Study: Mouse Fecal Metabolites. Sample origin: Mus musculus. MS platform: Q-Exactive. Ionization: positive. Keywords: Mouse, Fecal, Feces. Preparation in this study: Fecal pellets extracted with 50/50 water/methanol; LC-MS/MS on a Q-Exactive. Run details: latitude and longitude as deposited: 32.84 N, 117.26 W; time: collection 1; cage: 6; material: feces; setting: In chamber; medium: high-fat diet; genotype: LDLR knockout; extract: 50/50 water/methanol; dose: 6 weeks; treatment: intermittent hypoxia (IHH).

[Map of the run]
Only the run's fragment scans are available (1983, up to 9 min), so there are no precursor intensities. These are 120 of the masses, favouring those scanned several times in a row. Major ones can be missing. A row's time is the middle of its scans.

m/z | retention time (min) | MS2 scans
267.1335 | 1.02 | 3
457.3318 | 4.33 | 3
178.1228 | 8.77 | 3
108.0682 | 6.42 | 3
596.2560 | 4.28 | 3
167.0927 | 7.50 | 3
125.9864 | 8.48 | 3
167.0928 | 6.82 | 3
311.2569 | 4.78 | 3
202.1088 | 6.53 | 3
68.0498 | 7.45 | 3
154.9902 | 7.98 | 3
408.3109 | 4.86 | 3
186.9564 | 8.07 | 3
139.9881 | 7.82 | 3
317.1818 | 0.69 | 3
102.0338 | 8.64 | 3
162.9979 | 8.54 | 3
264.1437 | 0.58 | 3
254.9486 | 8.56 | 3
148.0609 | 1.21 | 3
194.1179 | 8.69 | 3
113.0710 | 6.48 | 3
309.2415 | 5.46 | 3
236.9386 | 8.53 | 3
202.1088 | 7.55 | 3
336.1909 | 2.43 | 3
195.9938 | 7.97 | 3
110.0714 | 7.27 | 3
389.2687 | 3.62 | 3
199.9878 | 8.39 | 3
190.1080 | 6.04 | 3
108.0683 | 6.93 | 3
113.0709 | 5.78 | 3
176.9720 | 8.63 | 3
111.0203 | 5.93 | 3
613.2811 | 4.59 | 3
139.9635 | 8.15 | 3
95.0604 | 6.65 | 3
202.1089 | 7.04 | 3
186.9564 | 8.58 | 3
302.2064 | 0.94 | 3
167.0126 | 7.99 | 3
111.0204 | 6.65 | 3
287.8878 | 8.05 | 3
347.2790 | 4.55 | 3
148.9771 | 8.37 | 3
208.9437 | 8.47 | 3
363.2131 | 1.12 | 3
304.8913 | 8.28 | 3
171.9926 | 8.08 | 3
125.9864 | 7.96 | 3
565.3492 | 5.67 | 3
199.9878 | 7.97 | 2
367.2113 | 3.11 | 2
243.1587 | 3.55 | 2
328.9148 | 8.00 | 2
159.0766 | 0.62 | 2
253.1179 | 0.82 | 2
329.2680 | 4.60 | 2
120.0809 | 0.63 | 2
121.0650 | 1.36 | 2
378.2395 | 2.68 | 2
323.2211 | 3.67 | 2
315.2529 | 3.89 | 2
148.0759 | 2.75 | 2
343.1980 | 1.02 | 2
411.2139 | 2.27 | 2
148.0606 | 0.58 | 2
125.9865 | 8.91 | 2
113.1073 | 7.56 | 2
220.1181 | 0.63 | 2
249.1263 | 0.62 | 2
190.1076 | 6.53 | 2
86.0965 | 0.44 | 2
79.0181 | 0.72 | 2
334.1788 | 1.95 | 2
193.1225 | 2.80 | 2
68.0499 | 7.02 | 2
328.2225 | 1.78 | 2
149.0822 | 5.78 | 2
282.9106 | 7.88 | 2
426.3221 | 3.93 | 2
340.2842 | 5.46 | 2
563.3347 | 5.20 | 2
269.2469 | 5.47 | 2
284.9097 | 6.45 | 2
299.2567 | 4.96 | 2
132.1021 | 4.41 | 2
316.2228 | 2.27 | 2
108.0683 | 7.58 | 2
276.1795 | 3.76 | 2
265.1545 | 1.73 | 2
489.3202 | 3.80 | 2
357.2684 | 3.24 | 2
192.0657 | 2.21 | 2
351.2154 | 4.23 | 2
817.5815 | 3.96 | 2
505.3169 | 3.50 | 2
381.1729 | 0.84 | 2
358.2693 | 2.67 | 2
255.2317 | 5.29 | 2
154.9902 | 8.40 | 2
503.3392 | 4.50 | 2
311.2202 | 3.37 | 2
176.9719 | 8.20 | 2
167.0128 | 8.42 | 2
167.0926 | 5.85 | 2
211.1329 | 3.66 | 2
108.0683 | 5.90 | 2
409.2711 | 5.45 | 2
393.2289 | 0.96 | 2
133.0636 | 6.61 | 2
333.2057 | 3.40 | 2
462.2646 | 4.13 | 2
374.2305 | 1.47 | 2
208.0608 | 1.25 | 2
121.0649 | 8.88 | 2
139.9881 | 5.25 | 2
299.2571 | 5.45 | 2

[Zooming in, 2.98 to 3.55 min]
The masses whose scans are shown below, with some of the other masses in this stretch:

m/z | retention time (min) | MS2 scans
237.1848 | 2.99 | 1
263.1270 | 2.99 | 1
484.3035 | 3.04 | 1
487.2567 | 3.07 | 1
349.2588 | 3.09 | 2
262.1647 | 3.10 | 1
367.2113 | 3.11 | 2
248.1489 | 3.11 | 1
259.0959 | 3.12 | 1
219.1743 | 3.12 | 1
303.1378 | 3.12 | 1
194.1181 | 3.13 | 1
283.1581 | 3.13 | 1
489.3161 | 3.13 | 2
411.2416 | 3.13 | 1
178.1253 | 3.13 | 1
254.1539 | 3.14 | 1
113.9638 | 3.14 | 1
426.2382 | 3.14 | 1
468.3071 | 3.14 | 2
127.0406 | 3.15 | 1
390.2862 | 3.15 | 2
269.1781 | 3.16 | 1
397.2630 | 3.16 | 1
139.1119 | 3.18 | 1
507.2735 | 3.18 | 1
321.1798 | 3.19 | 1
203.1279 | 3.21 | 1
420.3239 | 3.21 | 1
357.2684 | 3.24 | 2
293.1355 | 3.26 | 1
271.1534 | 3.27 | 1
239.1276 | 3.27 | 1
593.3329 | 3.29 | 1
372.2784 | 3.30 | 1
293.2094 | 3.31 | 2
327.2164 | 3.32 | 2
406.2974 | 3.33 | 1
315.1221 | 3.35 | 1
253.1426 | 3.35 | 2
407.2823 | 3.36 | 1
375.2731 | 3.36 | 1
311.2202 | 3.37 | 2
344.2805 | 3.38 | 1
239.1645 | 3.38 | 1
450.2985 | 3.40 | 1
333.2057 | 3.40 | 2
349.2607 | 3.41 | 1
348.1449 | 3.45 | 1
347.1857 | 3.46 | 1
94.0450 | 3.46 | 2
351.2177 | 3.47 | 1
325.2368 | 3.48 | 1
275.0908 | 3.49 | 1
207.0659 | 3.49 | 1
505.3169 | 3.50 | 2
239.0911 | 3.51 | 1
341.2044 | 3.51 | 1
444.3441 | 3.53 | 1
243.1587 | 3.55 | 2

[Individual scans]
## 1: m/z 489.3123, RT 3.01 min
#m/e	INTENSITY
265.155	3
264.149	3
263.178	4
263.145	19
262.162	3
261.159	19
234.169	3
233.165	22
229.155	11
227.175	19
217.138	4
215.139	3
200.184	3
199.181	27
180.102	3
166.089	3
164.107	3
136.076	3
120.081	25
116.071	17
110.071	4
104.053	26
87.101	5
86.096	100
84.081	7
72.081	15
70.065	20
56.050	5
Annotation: Best ion formula, uncertain: C23H45N4O5S+.
Peak assignments:
261.159 C15H21N2O2+
233.165 C14H21N2O+
229.155 C11H21N2O3+
227.175 C12H23N2O2+
199.181 C11H23N2O+
120.081 C8H10N+
116.071 C5H10NO2+
110.071 C5H8N3+
104.053 C4H10NS+
86.096 C5H12N+
84.081 C5H10N+
72.081 C4H10N+
70.065 C4H8N+
56.050 C3H6N+

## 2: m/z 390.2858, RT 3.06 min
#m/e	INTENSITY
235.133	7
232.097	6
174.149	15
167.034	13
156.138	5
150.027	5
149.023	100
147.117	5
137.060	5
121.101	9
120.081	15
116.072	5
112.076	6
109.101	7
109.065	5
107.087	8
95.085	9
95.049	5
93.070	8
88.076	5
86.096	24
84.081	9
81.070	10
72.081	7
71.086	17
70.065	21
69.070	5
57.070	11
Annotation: Low-mass fragments fit 147.117 C11H15+, 120.081 C8H10N+, 109.101 C8H13+, 107.087 C8H11+, 95.085 C7H11+, 93.070 C7H9+, 88.076 C4H10NO+, 86.096 C5H12N+, 84.081 C5H10N+, 81.070 C6H9+, 72.081 C4H10N+, 71.086 C5H11+, 70.065 C4H8N+, 57.070 C4H9+.

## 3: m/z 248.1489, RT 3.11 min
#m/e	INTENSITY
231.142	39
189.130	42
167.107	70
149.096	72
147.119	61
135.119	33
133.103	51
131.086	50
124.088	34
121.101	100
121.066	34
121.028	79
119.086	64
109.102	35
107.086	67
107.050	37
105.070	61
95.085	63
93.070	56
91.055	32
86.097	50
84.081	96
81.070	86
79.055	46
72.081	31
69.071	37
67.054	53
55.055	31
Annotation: Best ion formula, uncertain: C11H22NO5+.
Peak assignments:
167.107 C10H15O2+
149.096 C10H13O+
131.086 C10H11+
121.028 C7H5O2+
119.086 C9H11+
109.102 C8H13+ (loss of C3H9NO5)
107.086 C8H11+
107.050 C7H7O+
105.070 C8H9+
95.085 C7H11+ (loss of C4H11NO5)
93.070 C7H9+
91.055 C7H7+
86.097 C5H12N+ (loss of C6H10O5)
84.081 C5H10N+ (loss of C6H12O5)
81.070 C6H9+ (loss of C5H13NO5)
79.055 C6H7+
72.081 C4H10N+ (loss of C7H12O5)
69.071 C5H9+ (loss of C6H13NO5)
67.054 C5H7+ (loss of C6H15NO5)
55.055 C4H7+ (loss of C7H15NO5)

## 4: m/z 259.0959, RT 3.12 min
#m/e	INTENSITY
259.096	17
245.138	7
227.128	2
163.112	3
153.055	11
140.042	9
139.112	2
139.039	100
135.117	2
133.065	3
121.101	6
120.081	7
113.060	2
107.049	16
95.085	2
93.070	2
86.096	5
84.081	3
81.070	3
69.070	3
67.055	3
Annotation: Ion C15H15O4+, likely [M+H]+ of C15H14O4; structure open.
Peak assignments:
259.096 C15H15O4+ (precursor)
153.055 C8H9O3+ (loss of C7H6O)
139.039 C7H7O3+ (loss of C8H8O)
107.049 C7H7O+ (loss of C8H8O3)
Ranked candidates for C15H14O4 [M+H]+:
Apigeniflavan, Oc1ccc(C2CCc3c(O)cc(O)cc3O2)cc1, p=13%
5'-Hydroxyequol, Oc1ccc(C2COc3cc(O)cc(O)c3C2)cc1, p=11%
none of these, p=76%

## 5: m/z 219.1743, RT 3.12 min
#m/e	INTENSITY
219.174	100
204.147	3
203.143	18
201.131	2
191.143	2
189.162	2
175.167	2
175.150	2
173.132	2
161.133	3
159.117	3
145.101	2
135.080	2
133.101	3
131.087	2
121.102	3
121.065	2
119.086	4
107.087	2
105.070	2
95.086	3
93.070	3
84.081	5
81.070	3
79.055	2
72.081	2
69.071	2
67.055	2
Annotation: Losses from the precursor: C2H4 to 191.143, C2H6O to 173.132. Low-mass fragments fit 161.133 C12H17+, 159.117 C12H15+, 145.101 C11H13+, 133.101 C10H13+, 119.086 C9H11+, 107.087 C8H11+, 105.070 C8H9+, 95.086 C7H11+, 93.070 C7H9+, 81.070 C6H9+, 79.055 C6H7+, 69.071 C5H9+, 67.055 C5H7+.

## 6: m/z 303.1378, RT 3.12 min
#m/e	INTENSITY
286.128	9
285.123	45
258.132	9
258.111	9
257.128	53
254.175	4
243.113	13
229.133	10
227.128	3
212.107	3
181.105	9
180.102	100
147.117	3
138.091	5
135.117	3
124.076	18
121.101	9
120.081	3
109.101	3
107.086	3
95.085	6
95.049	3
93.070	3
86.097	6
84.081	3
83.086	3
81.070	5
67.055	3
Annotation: Best ion formula, uncertain: C13H23N2O4S+.
Peak assignments:
180.102 C10H14NO2+ (loss of C3H9NO2S)
138.091 C8H12NO+ (loss of C5H11NO3S)
124.076 C7H10NO+ (loss of C6H13NO3S)
95.085 C7H11+
86.097 C5H12N+
81.070 C6H9+

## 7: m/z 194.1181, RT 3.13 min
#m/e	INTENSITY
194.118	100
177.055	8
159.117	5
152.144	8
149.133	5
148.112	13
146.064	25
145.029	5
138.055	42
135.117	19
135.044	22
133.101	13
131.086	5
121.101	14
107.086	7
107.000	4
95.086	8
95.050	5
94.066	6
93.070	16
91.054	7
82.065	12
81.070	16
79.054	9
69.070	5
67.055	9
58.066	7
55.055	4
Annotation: Best ion formula, uncertain: C11H16NO2+.
Peak assignments:
194.118 C11H16NO2+ (precursor)
148.112 C10H14N+ (loss of CH2O2)
138.055 C7H8NO2+ (loss of C4H8)
135.117 C10H15+ (loss of CHNO2)
135.044 C8H7O2+ (loss of C3H9N)
133.101 C10H13+ (loss of CH3NO2)
131.086 C10H11+ (loss of CH5NO2)
107.086 C8H11+ (loss of C3H5NO2)
95.086 C7H11+ (loss of C4H5NO2)
95.050 C6H7O+ (loss of C5H9NO)
94.066 C6H8N+ (loss of C5H8O2)
93.070 C7H9+ (loss of C4H7NO2)
91.054 C7H7+ (loss of C4H9NO2)
82.065 C5H8N+ (loss of C6H8O2)
81.070 C6H9+ (loss of C5H7NO2)
79.054 C6H7+ (loss of C5H9NO2)
69.070 C5H9+ (loss of C6H7NO2)
67.055 C5H7+ (loss of C6H9NO2)
58.066 C3H8N+ (loss of C8H8O2)
55.055 C4H7+ (loss of C7H9NO2)

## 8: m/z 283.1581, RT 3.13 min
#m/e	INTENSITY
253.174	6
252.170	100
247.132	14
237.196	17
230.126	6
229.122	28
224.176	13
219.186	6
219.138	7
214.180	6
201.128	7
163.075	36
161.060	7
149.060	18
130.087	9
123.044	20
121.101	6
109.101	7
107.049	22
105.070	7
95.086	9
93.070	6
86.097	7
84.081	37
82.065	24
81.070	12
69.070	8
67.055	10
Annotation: Low-mass fragments fit 109.101 C8H13+, 105.070 C8H9+, 95.086 C7H11+, 93.070 C7H9+, 86.097 C5H12N+, 84.081 C5H10N+, 82.065 C5H8N+, 81.070 C6H9+, 69.070 C5H9+, 67.055 C5H7+.

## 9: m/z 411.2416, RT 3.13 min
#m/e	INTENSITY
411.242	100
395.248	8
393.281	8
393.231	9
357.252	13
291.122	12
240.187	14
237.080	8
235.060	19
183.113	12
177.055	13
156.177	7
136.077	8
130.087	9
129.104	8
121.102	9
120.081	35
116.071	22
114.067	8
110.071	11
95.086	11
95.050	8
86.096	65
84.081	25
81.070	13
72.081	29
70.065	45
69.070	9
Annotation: Losses from the precursor: H2O to 393.231. Low-mass fragments fit 129.104 C6H13N2O+, 120.081 C8H10N+, 116.071 C5H10NO2+, 95.086 C7H11+, 95.050 C6H7O+, 86.096 C5H12N+, 84.081 C5H10N+, 81.070 C6H9+, 72.081 C4H10N+, 70.065 C4H8N+, 69.070 C5H9+.

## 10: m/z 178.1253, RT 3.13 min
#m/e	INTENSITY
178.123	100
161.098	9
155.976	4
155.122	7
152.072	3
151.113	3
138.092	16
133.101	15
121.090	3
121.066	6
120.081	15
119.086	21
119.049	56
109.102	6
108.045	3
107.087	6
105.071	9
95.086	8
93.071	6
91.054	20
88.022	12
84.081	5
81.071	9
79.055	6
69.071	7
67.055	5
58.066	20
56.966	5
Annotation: Losses from the precursor: NH3 to 161.098. Low-mass fragments fit 151.113 C10H15O+, 109.102 C8H13+, 107.087 C8H11+, 105.071 C8H9+, 95.086 C7H11+, 93.071 C7H9+, 81.071 C6H9+, 79.055 C6H7+, 69.071 C5H9+, 67.055 C5H7+, 58.066 C3H8N+.

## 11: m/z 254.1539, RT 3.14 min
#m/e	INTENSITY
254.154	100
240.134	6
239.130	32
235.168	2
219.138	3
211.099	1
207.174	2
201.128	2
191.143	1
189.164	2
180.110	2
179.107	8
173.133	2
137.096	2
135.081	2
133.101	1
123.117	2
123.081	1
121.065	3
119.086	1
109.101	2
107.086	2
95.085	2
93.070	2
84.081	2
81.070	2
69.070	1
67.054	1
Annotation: Best ion formula, uncertain: C17H20NO+.
Peak assignments:
254.154 C17H20NO+ (precursor)
201.128 C14H17O+ (loss of C3H3N)
173.133 C13H17+ (loss of C4H3NO)
137.096 C9H13O+ (loss of C8H7N)
135.081 C9H11O+ (loss of C8H9N)
123.117 C9H15+ (loss of C8H5NO)
123.081 C8H11O+ (loss of C9H9N)
121.065 C8H9O+ (loss of C9H11N)
109.101 C8H13+ (loss of C9H7NO)
107.086 C8H11+ (loss of C9H9NO)
95.085 C7H11+ (loss of C10H9NO)
93.070 C7H9+ (loss of C10H11NO)
84.081 C5H10N+ (loss of C12H10O)
81.070 C6H9+ (loss of C11H11NO)
69.070 C5H9+ (loss of C12H11NO)

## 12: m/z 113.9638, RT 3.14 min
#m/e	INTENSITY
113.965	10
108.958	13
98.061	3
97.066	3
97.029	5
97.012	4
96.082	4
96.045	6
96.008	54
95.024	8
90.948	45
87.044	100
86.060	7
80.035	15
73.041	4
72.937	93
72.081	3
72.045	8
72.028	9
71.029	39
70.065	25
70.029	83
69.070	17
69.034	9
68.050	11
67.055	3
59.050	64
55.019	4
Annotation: Reads as iron adduct ion (FeC2H4NO+).

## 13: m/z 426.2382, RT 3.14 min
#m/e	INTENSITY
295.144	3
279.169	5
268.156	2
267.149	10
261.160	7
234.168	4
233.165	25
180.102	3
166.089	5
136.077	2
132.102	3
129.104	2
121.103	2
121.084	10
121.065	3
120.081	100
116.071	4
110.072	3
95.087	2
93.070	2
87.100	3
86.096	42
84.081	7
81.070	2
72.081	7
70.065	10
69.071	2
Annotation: Ion C24H32N3O4+, likely [M+H]+ of C24H31N3O4; structure open. Class: Polypeptides.
Peak assignments:
279.169 C15H23N2O3+ (loss of C9H9NO)
267.149 C17H19N2O+ (loss of C7H13NO3)
261.160 C15H21N2O2+ (loss of C9H11NO2)
233.165 C14H21N2O+ (loss of C10H11NO3)
120.081 C8H10N+
86.096 C5H12N+
84.081 C5H10N+
72.081 C4H10N+
70.065 C4H8N+
Ranked candidates for C24H31N3O4 [M+H]+:
Phe-Leu-Phe, CC(C)CC(NC(=O)C(N)Cc1ccccc1)C(=O)NC(Cc1ccccc1)C(=O)O, p=25%
Leu-Phe-Phe, CC(C)CC(N)C(=O)NC(Cc1ccccc1)C(=O)NC(Cc1ccccc1)C(=O)O, p=14%
Phe-Phe-Leu, CC(C)CC(NC(=O)C(Cc1ccccc1)NC(=O)C(N)Cc1ccccc1)C(=O)O, p=4%
Phe-Ile-Phe, CCC(C)C(NC(=O)C(N)Cc1ccccc1)C(=O)NC(Cc1ccccc1)C(=O)O, p=3%
none of these, p=54%

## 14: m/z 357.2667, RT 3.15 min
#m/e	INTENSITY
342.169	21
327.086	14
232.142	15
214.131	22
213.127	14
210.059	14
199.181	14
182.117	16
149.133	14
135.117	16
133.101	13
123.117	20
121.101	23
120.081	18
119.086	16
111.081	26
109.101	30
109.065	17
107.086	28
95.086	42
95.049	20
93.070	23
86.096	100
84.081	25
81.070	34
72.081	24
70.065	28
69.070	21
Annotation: Low-mass fragments fit 149.133 C11H17+, 135.117 C10H15+, 133.101 C10H13+, 123.117 C9H15+, 120.081 C8H10N+, 119.086 C9H11+, 109.101 C8H13+, 107.086 C8H11+, 95.086 C7H11+, 93.070 C7H9+, 86.096 C5H12N+, 84.081 C5H10N+, 81.070 C6H9+, 72.081 C4H10N+, 70.065 C4H8N+, 69.070 C5H9+.

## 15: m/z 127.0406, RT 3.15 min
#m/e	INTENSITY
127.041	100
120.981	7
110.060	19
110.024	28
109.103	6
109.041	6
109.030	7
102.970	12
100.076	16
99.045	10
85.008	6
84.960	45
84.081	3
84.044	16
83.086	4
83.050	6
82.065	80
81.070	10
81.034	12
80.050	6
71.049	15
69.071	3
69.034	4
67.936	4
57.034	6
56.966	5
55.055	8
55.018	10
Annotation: Losses from the precursor: CO to 99.045. Low-mass fragments fit 109.030 C6H5O2+, 99.045 C5H7O2+, 83.050 C5H7O+, 69.034 C4H5O+, 57.034 C3H5O+, 55.055 C4H7+, 55.018 C3H3O+.

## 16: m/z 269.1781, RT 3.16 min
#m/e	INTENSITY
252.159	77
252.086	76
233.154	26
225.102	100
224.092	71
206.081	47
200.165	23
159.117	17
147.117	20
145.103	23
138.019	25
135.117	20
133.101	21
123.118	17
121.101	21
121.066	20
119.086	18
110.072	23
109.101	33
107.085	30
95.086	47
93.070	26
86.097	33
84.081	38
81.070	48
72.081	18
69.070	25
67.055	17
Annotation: Low-mass fragments fit 147.117 C11H15+, 135.117 C10H15+, 133.101 C10H13+, 123.118 C9H15+, 121.066 C8H9O+, 119.086 C9H11+, 109.101 C8H13+, 107.085 C8H11+, 95.086 C7H11+, 93.070 C7H9+, 86.097 C5H12N+, 84.081 C5H10N+, 81.070 C6H9+, 72.081 C4H10N+, 69.070 C5H9+, 67.055 C5H7+.

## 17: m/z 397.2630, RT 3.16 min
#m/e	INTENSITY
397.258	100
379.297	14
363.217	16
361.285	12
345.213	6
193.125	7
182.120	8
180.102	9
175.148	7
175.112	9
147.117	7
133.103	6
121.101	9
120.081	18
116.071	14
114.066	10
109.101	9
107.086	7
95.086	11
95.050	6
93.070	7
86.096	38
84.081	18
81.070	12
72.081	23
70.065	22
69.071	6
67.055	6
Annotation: Losses from the precursor: HCl to 361.285. Low-mass fragments fit 147.117 C11H15+, 120.081 C8H10N+, 116.071 C5H10NO2+, 109.101 C8H13+, 107.086 C8H11+, 95.086 C7H11+, 95.050 C6H7O+, 93.070 C7H9+, 86.096 C5H12N+, 84.081 C5H10N+, 81.070 C6H9+, 72.081 C4H10N+, 70.065 C4H8N+, 69.071 C5H9+, 67.055 C5H7+.

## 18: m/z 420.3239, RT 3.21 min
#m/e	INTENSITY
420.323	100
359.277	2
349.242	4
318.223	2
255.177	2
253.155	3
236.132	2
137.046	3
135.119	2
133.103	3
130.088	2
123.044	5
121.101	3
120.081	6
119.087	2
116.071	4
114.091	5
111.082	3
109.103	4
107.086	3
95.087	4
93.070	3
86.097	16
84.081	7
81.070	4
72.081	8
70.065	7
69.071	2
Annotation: Low-mass fragments fit 120.081 C8H10N+, 116.071 C5H10NO2+, 111.082 C7H11O+, 109.103 C8H13+, 107.086 C8H11+, 95.087 C7H11+, 93.070 C7H9+, 86.097 C5H12N+, 84.081 C5H10N+, 81.070 C6H9+, 72.081 C4H10N+, 70.065 C4H8N+, 69.071 C5H9+. Ranked ion formulas (unconfirmed): C22H47NO4P+ 0.12.

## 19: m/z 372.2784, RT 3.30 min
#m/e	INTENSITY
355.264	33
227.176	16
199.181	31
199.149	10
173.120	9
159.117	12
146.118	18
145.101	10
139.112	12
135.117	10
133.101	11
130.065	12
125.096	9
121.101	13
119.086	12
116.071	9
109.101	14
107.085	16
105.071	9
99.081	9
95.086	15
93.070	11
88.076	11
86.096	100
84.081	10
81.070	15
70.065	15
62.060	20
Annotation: Low-mass fragments fit 159.117 C12H15+, 145.101 C11H13+, 135.117 C10H15+, 133.101 C10H13+, 130.065 C9H8N+, 119.086 C9H11+, 116.071 C5H10NO2+, 109.101 C8H13+, 107.085 C8H11+, 105.071 C8H9+, 95.086 C7H11+, 93.070 C7H9+, 88.076 C4H10NO+, 86.096 C5H12N+, 84.081 C5H10N+, 81.070 C6H9+, 70.065 C4H8N+, 62.060 C2H8NO+.

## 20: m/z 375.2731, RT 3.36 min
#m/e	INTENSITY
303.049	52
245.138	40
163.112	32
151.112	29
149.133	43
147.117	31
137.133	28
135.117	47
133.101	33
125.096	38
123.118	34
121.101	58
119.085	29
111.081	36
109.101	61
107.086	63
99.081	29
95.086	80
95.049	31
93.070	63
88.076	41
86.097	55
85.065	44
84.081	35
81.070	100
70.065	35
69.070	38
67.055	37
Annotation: Low-mass fragments fit 149.133 C11H17+, 147.117 C11H15+, 137.133 C10H17+, 135.117 C10H15+, 133.101 C10H13+, 119.085 C9H11+, 109.101 C8H13+, 107.086 C8H11+, 95.086 C7H11+, 93.070 C7H9+, 88.076 C4H10NO+, 86.097 C5H12N+, 84.081 C5H10N+, 81.070 C6H9+, 70.065 C4H8N+, 69.070 C5H9+, 67.055 C5H7+.

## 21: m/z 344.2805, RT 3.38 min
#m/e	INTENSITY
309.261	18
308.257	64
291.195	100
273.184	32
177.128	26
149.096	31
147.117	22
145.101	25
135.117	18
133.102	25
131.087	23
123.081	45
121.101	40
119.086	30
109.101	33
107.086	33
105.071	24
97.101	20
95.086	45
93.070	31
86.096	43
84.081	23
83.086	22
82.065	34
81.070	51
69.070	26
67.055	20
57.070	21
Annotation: The ion is C19H38NO4+.
Peak assignments:
308.257 C19H34NO2+ (loss of 2 H2O)
177.128 C12H17O+
149.096 C10H13O+
147.117 C11H15+
145.101 C11H13+
135.117 C10H15+
133.102 C10H13+
123.081 C8H11O+
119.086 C9H11+
109.101 C8H13+
107.086 C8H11+
105.071 C8H9+
97.101 C7H13+
95.086 C7H11+
93.070 C7H9+
86.096 C5H12N+
84.081 C5H10N+
83.086 C6H11+
82.065 C5H8N+
81.070 C6H9+
69.070 C5H9+
67.055 C5H7+
57.070 C4H9+

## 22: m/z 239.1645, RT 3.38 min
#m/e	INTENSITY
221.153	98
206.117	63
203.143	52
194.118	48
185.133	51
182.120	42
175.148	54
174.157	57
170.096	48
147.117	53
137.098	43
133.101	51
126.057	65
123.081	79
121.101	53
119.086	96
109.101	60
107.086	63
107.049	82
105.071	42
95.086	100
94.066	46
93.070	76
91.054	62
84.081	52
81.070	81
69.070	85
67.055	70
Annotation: Losses from the precursor: H2O to 221.153, 2 H2O to 203.143, 3 H2O to 185.133, CH2O2 + H2O to 175.148. Low-mass fragments fit 147.117 C11H15+, 133.101 C10H13+, 119.086 C9H11+, 109.101 C8H13+, 107.086 C8H11+, 105.071 C8H9+, 95.086 C7H11+, 93.070 C7H9+, 91.054 C7H7+, 81.070 C6H9+, 69.070 C5H9+, 67.055 C5H7+.

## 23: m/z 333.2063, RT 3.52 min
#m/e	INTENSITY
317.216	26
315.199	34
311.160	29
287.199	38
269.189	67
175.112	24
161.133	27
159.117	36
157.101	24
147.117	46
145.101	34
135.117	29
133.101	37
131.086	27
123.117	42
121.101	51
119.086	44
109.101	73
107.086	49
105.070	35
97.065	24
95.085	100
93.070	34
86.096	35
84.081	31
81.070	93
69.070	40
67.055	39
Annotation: Losses from the precursor: CH2O2 to 287.199, CH2O2 + H2O to 269.189. Low-mass fragments fit 161.133 C12H17+, 159.117 C12H15+, 157.101 C12H13+, 147.117 C11H15+, 145.101 C11H13+, 135.117 C10H15+, 133.101 C10H13+, 131.086 C10H11+, 123.117 C9H15+, 119.086 C9H11+, 109.101 C8H13+, 107.086 C8H11+, 105.070 C8H9+, 95.085 C7H11+, 93.070 C7H9+, 86.096 C5H12N+, 84.081 C5H10N+, 81.070 C6H9+, 69.070 C5H9+, 67.055 C5H7+.

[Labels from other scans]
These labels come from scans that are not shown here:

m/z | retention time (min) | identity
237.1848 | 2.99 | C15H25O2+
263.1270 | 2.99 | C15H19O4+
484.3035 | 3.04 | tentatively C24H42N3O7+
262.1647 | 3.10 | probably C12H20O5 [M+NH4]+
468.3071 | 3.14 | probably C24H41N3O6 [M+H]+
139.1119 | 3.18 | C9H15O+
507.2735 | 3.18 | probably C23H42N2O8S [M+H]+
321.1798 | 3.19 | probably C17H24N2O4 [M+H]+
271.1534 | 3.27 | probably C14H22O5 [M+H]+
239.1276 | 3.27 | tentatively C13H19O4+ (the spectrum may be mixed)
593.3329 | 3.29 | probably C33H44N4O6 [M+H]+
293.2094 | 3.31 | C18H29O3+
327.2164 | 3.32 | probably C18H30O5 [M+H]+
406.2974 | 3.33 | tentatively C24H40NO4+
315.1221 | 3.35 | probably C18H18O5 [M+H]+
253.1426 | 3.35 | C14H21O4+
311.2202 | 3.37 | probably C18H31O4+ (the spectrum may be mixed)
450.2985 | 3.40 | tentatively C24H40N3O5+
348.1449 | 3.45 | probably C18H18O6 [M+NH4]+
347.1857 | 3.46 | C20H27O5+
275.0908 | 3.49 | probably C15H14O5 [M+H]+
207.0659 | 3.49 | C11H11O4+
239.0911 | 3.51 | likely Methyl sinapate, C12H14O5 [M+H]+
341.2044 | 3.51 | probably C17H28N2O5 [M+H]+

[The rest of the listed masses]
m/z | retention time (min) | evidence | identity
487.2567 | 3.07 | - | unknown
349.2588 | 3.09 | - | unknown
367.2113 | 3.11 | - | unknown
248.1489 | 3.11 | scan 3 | tentatively C11H22NO5+
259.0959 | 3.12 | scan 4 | probably C15H14O4 [M+H]+
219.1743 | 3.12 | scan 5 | unknown
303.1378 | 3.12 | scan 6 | tentatively C13H23N2O4S+
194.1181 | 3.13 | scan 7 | tentatively C11H16NO2+
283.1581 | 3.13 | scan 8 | unknown
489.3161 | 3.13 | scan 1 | tentatively C23H45N4O5S+
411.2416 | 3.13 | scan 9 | unknown
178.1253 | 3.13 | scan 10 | unknown
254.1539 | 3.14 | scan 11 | tentatively C17H20NO+
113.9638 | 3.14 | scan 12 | probably an iron adduct ion
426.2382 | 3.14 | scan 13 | probably C24H31N3O4 [M+H]+
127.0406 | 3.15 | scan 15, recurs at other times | unknown (perhaps background, or a peak's tail)
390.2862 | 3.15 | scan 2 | unknown
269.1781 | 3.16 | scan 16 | unknown
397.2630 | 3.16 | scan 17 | unknown
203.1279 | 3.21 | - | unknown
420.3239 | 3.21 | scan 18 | unknown
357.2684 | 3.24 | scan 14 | unknown
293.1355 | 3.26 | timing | probably [M+Na]+ of the molecule that gives 271.1534 (C14H22O5)
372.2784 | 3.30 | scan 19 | unknown
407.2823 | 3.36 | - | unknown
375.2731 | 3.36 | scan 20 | unknown
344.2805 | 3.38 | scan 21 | C19H38NO4+
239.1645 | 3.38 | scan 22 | unknown
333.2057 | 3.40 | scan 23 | unknown
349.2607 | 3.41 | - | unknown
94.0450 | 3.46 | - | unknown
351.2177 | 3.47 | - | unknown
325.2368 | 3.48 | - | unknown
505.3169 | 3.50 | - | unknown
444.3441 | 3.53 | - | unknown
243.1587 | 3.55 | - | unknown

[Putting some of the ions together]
- At 3.27 min, 2 masses probably come from one molecule, C14H22O5: 271.1534 [M+H]+ and 293.1355 [M+Na]+.